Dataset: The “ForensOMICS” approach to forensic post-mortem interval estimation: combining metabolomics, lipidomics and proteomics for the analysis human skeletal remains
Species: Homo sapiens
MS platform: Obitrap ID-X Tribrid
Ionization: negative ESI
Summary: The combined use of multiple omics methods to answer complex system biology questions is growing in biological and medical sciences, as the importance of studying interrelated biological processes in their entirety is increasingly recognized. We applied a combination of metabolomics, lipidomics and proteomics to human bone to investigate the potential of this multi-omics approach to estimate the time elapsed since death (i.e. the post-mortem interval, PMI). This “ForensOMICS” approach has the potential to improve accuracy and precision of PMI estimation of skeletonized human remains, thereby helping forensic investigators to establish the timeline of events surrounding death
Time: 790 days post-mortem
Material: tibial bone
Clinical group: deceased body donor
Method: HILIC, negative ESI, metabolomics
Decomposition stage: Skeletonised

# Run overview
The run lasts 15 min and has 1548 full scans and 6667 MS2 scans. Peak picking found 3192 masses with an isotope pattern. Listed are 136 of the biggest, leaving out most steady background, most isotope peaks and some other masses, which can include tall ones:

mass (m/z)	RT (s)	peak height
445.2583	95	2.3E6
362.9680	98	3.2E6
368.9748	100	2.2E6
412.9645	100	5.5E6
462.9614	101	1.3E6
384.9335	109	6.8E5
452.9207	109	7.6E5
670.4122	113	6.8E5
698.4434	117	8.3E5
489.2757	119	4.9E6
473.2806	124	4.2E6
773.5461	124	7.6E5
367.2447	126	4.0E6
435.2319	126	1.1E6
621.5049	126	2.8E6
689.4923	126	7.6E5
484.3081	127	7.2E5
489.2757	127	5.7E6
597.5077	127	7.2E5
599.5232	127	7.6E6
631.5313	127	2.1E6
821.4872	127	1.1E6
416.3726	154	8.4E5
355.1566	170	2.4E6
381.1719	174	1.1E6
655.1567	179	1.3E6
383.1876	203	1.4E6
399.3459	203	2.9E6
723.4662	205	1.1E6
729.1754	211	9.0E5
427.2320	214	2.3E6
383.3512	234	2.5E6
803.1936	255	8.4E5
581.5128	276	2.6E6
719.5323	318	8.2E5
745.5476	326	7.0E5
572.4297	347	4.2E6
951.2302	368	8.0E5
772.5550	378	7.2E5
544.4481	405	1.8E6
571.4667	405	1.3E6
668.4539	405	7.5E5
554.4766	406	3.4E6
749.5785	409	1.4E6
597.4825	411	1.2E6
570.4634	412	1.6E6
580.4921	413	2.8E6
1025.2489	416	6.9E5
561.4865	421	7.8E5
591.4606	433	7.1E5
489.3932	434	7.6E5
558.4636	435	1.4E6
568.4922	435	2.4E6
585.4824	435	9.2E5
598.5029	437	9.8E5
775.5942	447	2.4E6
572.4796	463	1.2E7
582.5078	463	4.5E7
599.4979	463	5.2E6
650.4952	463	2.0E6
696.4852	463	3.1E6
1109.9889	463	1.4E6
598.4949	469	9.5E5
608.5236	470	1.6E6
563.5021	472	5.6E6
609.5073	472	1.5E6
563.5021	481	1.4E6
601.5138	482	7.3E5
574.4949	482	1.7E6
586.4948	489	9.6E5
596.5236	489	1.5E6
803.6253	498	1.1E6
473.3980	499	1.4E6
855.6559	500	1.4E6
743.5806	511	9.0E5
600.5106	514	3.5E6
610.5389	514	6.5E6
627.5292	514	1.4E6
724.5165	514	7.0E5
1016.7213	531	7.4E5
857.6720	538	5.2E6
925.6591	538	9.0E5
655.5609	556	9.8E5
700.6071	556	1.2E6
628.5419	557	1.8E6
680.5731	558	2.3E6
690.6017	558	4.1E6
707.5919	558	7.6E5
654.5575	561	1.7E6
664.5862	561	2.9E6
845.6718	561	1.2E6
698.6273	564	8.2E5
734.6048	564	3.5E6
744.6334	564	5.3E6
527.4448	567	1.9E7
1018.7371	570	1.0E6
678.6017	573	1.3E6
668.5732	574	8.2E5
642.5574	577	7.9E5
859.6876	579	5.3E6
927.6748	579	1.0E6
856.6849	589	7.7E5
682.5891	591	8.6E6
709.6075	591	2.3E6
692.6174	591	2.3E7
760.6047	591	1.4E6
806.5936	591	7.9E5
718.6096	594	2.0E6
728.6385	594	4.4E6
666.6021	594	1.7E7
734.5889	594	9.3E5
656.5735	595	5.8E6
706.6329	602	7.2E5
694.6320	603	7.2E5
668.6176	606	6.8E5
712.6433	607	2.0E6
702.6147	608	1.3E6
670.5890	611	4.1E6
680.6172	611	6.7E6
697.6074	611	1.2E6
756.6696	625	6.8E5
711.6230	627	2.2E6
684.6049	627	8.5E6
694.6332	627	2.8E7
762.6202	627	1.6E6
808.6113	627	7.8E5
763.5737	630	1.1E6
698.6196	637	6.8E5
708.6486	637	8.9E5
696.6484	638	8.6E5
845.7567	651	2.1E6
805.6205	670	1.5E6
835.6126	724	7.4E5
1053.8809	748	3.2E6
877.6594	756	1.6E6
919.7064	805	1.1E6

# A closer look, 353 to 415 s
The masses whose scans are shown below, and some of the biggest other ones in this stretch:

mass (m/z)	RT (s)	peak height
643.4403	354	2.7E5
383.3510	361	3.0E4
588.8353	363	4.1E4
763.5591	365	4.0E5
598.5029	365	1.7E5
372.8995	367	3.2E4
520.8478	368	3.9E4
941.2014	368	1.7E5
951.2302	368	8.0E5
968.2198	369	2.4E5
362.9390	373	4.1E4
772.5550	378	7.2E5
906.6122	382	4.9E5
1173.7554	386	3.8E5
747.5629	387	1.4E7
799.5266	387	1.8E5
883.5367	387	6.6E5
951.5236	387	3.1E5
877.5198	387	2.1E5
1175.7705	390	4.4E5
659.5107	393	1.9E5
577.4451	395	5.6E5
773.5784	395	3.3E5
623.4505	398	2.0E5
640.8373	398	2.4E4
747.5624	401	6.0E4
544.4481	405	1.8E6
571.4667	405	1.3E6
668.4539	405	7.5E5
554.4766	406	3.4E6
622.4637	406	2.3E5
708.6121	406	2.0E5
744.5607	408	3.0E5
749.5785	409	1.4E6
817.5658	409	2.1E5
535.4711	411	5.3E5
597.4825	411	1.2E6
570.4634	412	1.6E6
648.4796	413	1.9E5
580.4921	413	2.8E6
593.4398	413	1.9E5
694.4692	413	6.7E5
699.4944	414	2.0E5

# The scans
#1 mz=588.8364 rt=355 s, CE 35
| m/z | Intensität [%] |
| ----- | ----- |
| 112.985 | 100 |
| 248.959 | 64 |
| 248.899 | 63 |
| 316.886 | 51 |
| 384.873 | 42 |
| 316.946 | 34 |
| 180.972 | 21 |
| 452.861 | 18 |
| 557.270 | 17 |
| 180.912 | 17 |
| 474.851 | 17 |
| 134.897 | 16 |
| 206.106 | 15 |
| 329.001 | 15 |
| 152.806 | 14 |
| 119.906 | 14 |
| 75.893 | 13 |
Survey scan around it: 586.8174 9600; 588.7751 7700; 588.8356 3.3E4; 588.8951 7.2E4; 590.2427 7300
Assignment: Reads as inorganic or metal-containing ion. The spectrum may be mixed.

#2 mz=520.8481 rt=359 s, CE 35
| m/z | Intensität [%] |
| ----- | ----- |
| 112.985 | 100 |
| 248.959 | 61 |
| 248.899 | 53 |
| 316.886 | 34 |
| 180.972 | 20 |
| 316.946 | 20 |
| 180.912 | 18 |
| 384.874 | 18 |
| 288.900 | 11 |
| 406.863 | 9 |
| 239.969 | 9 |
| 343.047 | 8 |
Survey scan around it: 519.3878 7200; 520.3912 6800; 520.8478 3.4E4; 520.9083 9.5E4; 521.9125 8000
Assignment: Reads as inorganic or metal-containing ion. The spectrum may be mixed.

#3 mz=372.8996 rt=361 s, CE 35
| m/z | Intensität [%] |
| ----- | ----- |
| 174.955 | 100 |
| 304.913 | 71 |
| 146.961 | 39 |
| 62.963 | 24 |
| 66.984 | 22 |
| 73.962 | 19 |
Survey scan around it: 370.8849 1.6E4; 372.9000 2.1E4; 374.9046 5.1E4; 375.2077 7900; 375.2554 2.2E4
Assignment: Reads as inorganic or metal-containing ion.

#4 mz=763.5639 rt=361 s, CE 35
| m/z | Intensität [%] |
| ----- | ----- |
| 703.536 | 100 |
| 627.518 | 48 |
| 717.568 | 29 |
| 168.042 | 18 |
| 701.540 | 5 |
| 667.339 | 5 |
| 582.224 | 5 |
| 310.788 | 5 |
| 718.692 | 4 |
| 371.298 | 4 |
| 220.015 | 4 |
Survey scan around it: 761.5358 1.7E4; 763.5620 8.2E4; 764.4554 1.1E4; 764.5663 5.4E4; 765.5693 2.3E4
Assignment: Tentative composition C40H80N2O9P-. A better scan would help confirm this.
Peak assignments: 168.042 C4H11NO4P-; 220.015 C10H7NO3P-; 703.536 C38H76N2O7P- loss of C2H4O2

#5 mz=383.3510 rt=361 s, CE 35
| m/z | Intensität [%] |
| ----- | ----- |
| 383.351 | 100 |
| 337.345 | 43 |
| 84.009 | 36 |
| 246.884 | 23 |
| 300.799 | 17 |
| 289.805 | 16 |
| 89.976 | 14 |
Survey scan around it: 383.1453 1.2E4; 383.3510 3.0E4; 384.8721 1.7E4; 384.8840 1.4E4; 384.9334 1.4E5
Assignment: Tentative composition C24H47O3-. A better scan would help confirm this.

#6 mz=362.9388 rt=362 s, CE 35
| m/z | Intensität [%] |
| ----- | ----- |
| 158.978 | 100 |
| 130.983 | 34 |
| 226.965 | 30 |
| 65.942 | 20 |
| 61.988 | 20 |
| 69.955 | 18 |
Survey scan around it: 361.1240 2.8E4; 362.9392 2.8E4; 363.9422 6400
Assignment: Reads as inorganic or metal-containing ion.

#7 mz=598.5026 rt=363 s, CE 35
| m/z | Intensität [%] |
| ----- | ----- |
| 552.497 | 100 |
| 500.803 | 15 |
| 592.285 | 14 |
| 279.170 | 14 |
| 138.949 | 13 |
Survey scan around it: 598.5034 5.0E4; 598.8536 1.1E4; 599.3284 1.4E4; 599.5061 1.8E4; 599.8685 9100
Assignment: Tentative composition C35H68NO6-.
Peak assignments: 552.497 C34H66NO4- loss of CH2O2

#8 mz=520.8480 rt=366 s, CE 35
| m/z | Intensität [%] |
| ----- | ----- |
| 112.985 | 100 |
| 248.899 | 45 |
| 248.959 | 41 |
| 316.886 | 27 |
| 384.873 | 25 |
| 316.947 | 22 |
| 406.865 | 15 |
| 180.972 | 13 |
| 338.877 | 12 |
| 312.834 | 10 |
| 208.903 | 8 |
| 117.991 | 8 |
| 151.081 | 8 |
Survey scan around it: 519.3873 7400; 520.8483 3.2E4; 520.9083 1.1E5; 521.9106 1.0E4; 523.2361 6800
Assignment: Reads as inorganic or metal-containing ion. The spectrum may be mixed.

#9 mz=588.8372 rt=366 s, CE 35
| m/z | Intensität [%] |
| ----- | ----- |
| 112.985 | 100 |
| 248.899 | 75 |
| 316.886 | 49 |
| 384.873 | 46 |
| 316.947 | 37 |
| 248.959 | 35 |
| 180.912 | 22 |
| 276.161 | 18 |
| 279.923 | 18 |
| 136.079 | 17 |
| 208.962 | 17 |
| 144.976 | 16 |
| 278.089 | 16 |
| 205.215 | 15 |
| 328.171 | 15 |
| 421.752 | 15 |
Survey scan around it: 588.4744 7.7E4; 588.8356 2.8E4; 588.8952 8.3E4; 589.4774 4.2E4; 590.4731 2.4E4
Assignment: Reads as inorganic or metal-containing ion. The spectrum may be mixed.

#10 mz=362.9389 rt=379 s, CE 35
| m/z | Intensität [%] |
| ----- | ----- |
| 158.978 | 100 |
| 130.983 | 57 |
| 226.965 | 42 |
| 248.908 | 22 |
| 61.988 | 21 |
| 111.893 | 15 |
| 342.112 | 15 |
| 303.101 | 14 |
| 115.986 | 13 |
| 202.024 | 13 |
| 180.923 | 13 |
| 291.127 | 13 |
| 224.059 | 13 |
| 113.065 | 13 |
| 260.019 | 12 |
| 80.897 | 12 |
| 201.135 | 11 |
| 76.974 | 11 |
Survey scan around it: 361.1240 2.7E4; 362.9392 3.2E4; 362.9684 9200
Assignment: Reads as inorganic or metal-containing ion. A better scan would help confirm this.

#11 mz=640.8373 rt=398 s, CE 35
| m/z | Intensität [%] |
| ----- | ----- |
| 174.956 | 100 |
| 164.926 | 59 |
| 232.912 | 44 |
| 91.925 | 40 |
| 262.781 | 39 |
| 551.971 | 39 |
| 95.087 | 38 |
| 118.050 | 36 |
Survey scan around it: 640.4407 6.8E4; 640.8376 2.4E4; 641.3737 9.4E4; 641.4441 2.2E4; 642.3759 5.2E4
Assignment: Reads as inorganic or metal-containing ion. The spectrum may be mixed.

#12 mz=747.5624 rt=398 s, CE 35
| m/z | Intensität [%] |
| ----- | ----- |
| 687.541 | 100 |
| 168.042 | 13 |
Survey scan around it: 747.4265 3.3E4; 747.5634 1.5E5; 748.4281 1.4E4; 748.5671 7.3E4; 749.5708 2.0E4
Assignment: Fragments are those of a sphingomyelin. Mass fits SM 34:1;O2, C39H79N2O6P, as [M+HCOO]-.
Peak assignments: 168.042 C4H11NO4P-; 687.541 C38H76N2O6P- loss of C2H4O2

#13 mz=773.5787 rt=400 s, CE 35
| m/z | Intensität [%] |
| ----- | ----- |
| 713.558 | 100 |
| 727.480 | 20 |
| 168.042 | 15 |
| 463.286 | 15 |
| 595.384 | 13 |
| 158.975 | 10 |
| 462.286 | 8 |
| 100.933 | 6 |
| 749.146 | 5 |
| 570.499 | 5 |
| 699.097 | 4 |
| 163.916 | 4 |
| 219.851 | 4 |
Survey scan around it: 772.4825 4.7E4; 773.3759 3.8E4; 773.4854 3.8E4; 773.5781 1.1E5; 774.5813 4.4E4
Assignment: SM 36:2;O2, C41H81N2O6P, [M+HCOO]-; sphingomyelin by its class-specific fragments. Sum composition; the individual chains are not resolved.
Peak assignments: 168.042 C4H11NO4P-; 570.499 C34H69NO3P-; 713.558 C40H78N2O6P- loss of C2H4O2

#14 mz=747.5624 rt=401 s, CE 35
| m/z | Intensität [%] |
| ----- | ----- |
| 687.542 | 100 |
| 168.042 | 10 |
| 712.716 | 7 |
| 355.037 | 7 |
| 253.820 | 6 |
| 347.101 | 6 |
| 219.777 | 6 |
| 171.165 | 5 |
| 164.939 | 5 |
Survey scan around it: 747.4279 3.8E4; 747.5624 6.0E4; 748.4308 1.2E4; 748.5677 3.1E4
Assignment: Fragments are those of a sphingomyelin. Mass fits SM 34:1;O2, C39H79N2O6P, as [M+HCOO]-.
Peak assignments: 168.042 C4H11NO4P-; 687.542 C38H76N2O6P- loss of C2H4O2

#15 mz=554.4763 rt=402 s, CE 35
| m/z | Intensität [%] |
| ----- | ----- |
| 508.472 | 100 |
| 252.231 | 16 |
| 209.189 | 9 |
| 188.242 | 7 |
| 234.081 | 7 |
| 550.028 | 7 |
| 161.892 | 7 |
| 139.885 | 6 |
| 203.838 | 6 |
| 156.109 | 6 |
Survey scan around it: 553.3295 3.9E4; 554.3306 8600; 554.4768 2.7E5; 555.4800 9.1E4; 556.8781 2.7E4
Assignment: The ion is C33H64NO5-.
Peak assignments: 209.189 C14H25O-; 252.231 C16H30NO-; 508.472 C32H62NO3- loss of CH2O2

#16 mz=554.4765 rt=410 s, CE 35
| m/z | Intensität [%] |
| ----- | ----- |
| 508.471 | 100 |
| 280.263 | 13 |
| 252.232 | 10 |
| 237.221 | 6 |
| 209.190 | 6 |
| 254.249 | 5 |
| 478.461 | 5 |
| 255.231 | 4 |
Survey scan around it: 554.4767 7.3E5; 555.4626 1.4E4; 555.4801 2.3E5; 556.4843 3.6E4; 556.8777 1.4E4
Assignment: The ion is C33H64NO5-. Likely class: Sphingolipids.
Peak assignments: 209.190 C14H25O-; 237.221 C16H29O-; 252.232 C16H30NO-; 254.249 C16H32NO-; 255.231 C16H31O2-; 280.263 C18H34NO-; 478.461 C31H60NO2- loss of C2H4O3; 508.471 C32H62NO3- loss of CH2O2

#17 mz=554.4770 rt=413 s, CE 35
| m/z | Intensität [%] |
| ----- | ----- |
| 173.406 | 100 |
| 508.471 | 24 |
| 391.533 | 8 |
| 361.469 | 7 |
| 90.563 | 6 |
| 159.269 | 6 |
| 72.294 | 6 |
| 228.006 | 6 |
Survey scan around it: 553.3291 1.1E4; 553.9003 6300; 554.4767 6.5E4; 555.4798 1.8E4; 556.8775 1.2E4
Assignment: The ion is C33H64NO5-. A better scan would help confirm this. Much of the strong signal is not assigned to this ion.

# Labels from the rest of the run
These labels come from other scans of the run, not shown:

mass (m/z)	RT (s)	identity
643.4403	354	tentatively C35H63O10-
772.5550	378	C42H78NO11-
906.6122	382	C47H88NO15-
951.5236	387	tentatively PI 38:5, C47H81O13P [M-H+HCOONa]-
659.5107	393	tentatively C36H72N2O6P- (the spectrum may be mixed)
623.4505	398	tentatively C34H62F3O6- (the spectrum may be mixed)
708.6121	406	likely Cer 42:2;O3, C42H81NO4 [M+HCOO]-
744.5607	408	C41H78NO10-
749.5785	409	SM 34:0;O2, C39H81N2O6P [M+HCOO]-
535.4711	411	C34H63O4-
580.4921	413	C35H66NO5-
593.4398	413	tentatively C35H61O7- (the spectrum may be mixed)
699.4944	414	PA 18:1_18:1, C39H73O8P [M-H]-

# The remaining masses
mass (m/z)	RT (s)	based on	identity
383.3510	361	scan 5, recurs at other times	tentatively C24H47O3- (perhaps background, or a peak's tail)
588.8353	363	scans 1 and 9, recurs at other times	probably an inorganic or metal-containing ion (perhaps background, or a peak's tail)
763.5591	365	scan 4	tentatively C40H80N2O9P-
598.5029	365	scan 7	tentatively C35H68NO6-
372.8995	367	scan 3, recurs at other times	probably an inorganic or metal-containing ion (perhaps background, or a peak's tail)
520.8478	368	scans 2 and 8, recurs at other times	probably an inorganic or metal-containing ion (perhaps background, or a peak's tail)
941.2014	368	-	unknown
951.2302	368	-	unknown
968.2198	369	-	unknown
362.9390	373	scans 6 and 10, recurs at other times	probably an inorganic or metal-containing ion (perhaps background, or a peak's tail)
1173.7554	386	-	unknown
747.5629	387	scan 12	SM 34:1;O2, C39H79N2O6P [M+HCOO]-
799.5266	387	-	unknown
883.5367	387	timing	probably [M-H]- of the molecule that gives 951.5236 (tentatively PI 38:5)
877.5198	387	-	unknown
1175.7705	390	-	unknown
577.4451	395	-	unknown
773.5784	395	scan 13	SM 36:2;O2, C41H81N2O6P [M+HCOO]-
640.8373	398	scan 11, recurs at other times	probably an inorganic or metal-containing ion (perhaps background, or a peak's tail)
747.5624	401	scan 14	SM 34:1;O2, C39H79N2O6P [M+HCOO]-
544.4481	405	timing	probably [M+Cl]- of the molecule that gives 554.4766 (C32H63NO3)
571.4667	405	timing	probably [M+NO3]- of the molecule that gives 554.4766 (C32H63NO3)
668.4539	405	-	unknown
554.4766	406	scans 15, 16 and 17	C33H64NO5-, which with 544.4481, 571.4667 and 622.4637 fits [M+HCOO]- of C32H63NO3
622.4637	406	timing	probably [M+HCOO+HCOONa]- of the molecule that gives 554.4766 (C32H63NO3)
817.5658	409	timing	probably [M+HCOO+HCOONa]- of the molecule that gives 749.5785 (SM 34:0;O2)
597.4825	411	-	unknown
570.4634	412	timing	probably [M+Cl]- of the molecule that gives 580.4921 (C34H65NO3)
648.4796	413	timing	probably [M+HCOO+HCOONa]- of the molecule that gives 580.4921 (C34H65NO3)
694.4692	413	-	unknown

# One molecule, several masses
- At 387 s, 2 masses probably come from one molecule, tentatively PI 38:5 (C47H81O13P): 951.5236 [M-H+HCOONa]- and 883.5367 [M-H]-.
- At 406 s, 4 masses probably come from one molecule, C32H63NO3: 554.4766 [M+HCOO]-, 544.4481 [M+Cl]-, 571.4667 [M+NO3]- and 622.4637 [M+HCOO+HCOONa]-.
- At 409 s, 2 masses probably come from one molecule, SM 34:0;O2 (C39H81N2O6P): 749.5785 [M+HCOO]- and 817.5658 [M+HCOO+HCOONa]-.
- At 413 s, 3 masses probably come from one molecule, C34H65NO3: 580.4921 [M+HCOO]-, 570.4634 [M+Cl]- and 648.4796 [M+HCOO+HCOONa]-.